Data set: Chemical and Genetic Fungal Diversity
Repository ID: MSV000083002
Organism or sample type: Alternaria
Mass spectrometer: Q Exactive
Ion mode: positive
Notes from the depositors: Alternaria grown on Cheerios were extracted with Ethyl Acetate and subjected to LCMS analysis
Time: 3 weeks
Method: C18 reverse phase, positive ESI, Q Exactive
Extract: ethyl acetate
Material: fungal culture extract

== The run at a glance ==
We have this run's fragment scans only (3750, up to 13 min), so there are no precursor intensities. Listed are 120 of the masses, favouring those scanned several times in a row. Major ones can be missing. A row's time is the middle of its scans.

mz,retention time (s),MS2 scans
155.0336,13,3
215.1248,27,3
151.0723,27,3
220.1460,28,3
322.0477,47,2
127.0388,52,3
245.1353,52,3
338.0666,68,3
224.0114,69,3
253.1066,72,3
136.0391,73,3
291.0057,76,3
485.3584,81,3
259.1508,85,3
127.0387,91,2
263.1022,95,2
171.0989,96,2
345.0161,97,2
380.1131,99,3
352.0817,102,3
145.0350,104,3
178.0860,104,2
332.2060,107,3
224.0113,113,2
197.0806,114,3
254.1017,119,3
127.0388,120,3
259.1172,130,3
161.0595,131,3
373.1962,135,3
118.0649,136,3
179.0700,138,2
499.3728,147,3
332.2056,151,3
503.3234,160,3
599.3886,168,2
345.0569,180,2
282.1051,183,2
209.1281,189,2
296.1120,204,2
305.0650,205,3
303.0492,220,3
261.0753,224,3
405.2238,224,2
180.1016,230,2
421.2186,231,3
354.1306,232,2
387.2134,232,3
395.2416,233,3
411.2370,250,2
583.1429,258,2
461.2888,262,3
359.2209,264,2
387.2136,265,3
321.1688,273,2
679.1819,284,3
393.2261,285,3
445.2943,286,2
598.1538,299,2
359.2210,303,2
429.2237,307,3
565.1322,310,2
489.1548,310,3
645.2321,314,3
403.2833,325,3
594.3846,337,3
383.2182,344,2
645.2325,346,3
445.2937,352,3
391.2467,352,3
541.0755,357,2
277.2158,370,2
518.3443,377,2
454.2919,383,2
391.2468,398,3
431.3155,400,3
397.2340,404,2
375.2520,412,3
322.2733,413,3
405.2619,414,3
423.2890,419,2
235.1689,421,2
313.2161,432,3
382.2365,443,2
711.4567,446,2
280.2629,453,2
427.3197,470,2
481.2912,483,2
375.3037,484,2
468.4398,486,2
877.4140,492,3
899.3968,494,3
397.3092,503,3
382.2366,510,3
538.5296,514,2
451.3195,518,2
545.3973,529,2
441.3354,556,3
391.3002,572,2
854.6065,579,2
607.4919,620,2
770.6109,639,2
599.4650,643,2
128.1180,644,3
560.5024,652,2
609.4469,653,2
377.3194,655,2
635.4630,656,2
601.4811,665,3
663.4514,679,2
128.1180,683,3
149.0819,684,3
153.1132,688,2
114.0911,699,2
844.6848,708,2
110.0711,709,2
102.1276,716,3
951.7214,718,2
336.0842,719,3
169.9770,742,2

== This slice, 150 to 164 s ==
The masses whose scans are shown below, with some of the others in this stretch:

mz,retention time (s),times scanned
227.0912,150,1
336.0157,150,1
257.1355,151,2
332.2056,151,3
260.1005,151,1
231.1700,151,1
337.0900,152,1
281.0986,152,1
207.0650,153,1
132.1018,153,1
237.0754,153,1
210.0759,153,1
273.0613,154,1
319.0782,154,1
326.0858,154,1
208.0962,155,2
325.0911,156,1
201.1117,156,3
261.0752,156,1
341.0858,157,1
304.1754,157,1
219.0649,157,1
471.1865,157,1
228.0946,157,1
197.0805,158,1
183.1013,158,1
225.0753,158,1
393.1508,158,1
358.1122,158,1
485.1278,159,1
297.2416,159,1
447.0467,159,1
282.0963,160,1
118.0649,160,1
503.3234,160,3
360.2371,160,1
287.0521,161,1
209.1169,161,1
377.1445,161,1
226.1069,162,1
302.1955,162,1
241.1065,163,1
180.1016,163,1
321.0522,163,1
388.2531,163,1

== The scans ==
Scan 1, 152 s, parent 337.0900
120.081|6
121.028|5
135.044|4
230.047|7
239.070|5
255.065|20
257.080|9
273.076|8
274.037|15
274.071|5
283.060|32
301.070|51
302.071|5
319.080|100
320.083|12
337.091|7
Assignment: C16H17O8+; most likely C16H16O8 as [M+H]+. No structure assigned.

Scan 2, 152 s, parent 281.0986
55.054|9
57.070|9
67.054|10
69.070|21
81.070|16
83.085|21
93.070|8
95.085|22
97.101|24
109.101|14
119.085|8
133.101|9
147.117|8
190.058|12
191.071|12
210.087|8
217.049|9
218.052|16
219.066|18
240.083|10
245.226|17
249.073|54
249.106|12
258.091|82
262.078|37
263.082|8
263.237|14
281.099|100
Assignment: Mass differences fit CH4O to 249.073. The ion is C12H18NaO6+. This scan alone may not settle the call.

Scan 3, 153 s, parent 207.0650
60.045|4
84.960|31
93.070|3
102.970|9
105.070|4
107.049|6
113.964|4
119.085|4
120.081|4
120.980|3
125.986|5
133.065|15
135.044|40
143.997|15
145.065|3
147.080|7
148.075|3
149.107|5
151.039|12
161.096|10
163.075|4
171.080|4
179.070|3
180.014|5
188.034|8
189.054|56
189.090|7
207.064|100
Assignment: The ion is C11H11O4+.

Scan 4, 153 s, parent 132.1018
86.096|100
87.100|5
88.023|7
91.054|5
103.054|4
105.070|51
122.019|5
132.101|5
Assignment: C6H14NO2+; most likely C6H13NO2 as [M+H]+. No structure assigned. Class: Carboxylic acids and derivatives.
Chance of each structure for C6H13NO2 [M+H]+: Leucine, CC(C)CC(N)C(=O)O: 0.15; Isoleucine, CCC(C)C(N)C(=O)O: 0.04; Norleucine, CCCCC(N)C(=O)O: 0.04; none of these: 0.77

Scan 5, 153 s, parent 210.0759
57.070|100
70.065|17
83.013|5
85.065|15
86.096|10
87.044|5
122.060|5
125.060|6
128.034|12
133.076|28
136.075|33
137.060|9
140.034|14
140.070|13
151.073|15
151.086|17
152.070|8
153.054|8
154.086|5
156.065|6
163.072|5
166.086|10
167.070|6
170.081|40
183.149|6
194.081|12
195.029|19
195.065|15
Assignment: Mass differences fit C2H2O3 to 136.075. Ion formula probably C10H12NO4+.

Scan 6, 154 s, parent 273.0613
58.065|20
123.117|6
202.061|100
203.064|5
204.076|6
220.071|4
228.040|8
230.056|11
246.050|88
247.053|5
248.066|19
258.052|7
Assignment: Mass differences fit HCN to 246.050, HNCO to 230.056. Fragments with one fitting formula: 58.065 C3H8N+. Tentative formulas, best first: C12H9N4O4+ 0.69. The first would be C12H8N4O4 as [M+H]+. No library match.

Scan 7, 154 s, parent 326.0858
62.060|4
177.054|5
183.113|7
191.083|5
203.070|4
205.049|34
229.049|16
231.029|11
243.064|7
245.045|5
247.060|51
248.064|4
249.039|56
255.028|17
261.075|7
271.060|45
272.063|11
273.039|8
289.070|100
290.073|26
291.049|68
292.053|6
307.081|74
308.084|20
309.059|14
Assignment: Mass differences fit NH3 to 309.059, H2O + NH3 to 291.049. C14H16NO8+; most likely C14H12O8 as [M+NH4]+. No structure assigned. Much of the strong signal is not assigned to this ion.

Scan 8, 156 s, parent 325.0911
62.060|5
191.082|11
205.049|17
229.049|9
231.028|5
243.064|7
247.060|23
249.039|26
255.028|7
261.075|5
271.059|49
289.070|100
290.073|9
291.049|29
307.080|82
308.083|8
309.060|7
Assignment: C15H17O8+; most likely C15H16O8 as [M+H]+. No structure assigned.

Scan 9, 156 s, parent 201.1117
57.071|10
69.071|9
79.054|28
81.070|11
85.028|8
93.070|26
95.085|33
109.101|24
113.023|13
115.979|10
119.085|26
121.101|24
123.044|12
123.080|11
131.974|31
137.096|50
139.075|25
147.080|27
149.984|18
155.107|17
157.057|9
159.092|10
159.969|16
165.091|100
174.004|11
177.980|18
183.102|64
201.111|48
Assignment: The ion is C10H17O4+.

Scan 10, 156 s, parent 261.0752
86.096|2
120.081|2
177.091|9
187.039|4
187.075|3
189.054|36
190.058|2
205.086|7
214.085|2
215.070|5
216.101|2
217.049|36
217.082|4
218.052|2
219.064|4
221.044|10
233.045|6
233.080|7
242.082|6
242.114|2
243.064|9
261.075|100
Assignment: The ion is C14H13O5+.

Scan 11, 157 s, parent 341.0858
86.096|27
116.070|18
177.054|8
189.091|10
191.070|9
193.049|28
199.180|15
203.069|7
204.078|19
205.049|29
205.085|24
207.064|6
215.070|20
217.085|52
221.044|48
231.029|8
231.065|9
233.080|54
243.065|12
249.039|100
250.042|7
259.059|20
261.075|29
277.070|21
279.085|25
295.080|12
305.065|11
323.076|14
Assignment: The ion is best explained as C15H17O9+.

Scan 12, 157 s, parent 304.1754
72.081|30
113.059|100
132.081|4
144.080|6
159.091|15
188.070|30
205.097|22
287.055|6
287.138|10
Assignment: The ion is C14H26NO6+.

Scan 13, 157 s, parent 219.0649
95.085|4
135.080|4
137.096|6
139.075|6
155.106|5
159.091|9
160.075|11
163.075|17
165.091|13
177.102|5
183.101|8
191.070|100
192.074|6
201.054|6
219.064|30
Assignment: The ion is C12H11O4+. May be an in-source fragment.

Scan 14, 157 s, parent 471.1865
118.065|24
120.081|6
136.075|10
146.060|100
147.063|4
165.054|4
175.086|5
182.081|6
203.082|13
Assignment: C23H27N4O7+; most likely C23H26N4O7 as [M+H]+. No structure assigned. Class: Polypeptides.

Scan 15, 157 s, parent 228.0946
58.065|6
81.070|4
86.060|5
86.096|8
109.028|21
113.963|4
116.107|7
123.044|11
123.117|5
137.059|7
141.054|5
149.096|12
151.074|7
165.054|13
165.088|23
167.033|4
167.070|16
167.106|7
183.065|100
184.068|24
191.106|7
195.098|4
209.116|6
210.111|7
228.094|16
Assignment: C11H15O5+; most likely C11H14O5 as [M+H]+. No structure assigned. What was isolated is the M+1 isotope of that ion.

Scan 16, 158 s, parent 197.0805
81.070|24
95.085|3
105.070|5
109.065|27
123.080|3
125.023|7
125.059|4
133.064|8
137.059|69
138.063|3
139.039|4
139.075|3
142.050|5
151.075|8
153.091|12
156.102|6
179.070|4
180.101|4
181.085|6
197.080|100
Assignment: C10H13O4+; most likely C10H12O4 as [M+H]+. No structure assigned.

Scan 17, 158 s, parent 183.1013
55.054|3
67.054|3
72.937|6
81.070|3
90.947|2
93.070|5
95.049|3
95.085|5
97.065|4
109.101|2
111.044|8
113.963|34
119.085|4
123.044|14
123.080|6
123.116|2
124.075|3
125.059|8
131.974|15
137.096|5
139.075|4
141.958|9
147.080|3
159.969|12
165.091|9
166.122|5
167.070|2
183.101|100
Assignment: Mass differences fit H2O to 165.091, CH2O2 to 137.096, C2H4O2 to 123.080, CH2O2 + H2O to 119.085. C10H15O3+; most likely C10H14O3 as [M+H]+. No structure assigned.

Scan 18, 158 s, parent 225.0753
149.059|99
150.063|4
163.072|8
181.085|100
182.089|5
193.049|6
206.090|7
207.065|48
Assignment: C11H13O5+; most likely C11H12O5 as [M+H]+. No structure assigned.

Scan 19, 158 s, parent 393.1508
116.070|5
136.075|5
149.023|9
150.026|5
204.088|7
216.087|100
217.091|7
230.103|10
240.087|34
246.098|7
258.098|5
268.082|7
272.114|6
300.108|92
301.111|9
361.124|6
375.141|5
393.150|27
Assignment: Tentatively COC(=O)NC(C(=O)OC)C(O)Cc1c(C)nc2n(C)c3nc[nH]c3c(=O)n12 (C16H20N6O6, [M+H]+). Class: Carboxylic acids and derivatives.
Chance of each structure for C16H20N6O6 [M+H]+: COC(=O)NC(C(=O)OC)C(O)Cc1c(C)nc2n(C)c3nc[nH]c3c(=O)n12: 0.66; COC(=O)NC(CC(O)c1c(C)nc2n(C)c3nc[nH]c3c(=O)n12)C(=O)OC (in silico): 0.03; none of these: 0.31

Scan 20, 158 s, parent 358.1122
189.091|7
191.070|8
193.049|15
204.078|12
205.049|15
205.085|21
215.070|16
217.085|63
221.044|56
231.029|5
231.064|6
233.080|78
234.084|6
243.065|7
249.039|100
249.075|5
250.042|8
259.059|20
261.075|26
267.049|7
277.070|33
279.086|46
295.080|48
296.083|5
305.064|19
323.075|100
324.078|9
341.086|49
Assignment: C15H20NO9+; most likely C15H16O9 as [M+NH4]+. No structure assigned.

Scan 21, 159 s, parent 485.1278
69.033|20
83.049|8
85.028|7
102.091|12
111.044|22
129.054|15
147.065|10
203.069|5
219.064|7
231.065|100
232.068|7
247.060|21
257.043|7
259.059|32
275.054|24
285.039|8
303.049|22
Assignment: C21H25O13+; most likely C21H24O13 as [M+H]+. No structure assigned.

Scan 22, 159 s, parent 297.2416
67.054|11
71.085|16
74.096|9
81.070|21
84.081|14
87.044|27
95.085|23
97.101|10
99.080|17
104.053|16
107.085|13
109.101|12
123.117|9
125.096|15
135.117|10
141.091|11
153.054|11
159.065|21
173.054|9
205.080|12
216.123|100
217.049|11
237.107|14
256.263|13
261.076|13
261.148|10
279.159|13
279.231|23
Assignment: Mass differences fit H2O to 279.231. Fragments with one fitting formula: 99.080 C6H11O+, 95.085 C7H11+, 87.044 C4H7O2+, 81.070 C6H9+, 71.085 C5H11+. No formula scored well. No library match.

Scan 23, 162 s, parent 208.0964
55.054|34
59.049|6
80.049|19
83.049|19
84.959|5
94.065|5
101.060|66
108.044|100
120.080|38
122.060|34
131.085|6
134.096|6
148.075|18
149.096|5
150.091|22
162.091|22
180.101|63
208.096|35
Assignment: The ion is C11H14NO3+.

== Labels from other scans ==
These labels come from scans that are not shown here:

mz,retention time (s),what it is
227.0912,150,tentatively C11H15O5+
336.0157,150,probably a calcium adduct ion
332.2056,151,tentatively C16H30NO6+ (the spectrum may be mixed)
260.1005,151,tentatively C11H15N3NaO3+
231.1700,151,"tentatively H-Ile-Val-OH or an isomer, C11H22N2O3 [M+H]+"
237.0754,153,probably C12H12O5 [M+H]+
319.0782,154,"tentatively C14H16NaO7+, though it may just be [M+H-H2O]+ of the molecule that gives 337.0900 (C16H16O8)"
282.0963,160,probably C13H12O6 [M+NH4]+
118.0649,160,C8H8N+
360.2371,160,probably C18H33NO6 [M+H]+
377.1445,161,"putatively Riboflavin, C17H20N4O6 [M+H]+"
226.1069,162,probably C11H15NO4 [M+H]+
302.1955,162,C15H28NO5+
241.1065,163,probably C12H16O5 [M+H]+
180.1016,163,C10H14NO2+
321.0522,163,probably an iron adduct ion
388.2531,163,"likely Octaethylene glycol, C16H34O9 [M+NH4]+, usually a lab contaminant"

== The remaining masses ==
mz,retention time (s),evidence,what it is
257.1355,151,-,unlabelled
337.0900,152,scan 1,probably C16H16O8 [M+H]+
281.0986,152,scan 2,probably C12H18NaO6+
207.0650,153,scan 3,C11H11O4+
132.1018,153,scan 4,probably C6H13NO2 [M+H]+
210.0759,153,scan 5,tentatively C10H12NO4+
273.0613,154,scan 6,unlabelled
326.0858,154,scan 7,probably C14H12O8 [M+NH4]+ (the spectrum may be mixed)
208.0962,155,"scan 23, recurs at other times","C11H14NO3+ (perhaps background, or a peak's tail)"
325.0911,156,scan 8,probably C15H16O8 [M+H]+
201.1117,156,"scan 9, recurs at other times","C10H17O4+ (perhaps background, or a peak's tail)"
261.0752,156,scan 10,C14H13O5+
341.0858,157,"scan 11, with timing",probably [M+H]+ of the molecule that gives 358.1122 (C15H16O9)
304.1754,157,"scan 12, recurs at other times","C14H26NO6+ (perhaps background, or a peak's tail)"
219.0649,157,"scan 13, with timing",probably [M+H-H2O]+ of the molecule that gives 237.0754 (C12H12O5)
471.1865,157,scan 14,probably C23H26N4O7 [M+H]+
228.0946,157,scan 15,perhaps an isotope peak of C11H15O5+
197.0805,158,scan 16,probably C10H12O4 [M+H]+
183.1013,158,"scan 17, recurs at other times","probably C10H14O3 [M+H]+ (perhaps background, or a peak's tail)"
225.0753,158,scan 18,probably C11H12O5 [M+H]+
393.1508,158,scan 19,"tentatively COC(=O)NC(C(=O)OC)C(O)Cc1c(C)nc2n(C)c3nc[nH]c3c(=O)n12, C16H20N6O6 [M+H]+"
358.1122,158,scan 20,probably C15H16O9 [M+NH4]+
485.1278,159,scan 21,probably C21H24O13 [M+H]+
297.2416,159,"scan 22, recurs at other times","unlabelled (perhaps background, or a peak's tail)"
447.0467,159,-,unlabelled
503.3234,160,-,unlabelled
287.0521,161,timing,probably [M+Na]+ of the molecule that gives 282.0963 (C13H12O6)
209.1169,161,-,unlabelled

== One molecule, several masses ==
- At 153 s, 2 masses probably come from one molecule, C12H12O5: 237.0754 [M+H]+ and 219.0649 [M+H-H2O]+.
- At 158 s, 2 masses probably come from one molecule, C15H16O9: 358.1122 [M+NH4]+ and 341.0858 [M+H]+.
- At 160 s, 2 masses probably come from one molecule, C13H12O6: 282.0963 [M+NH4]+ and 287.0521 [M+Na]+.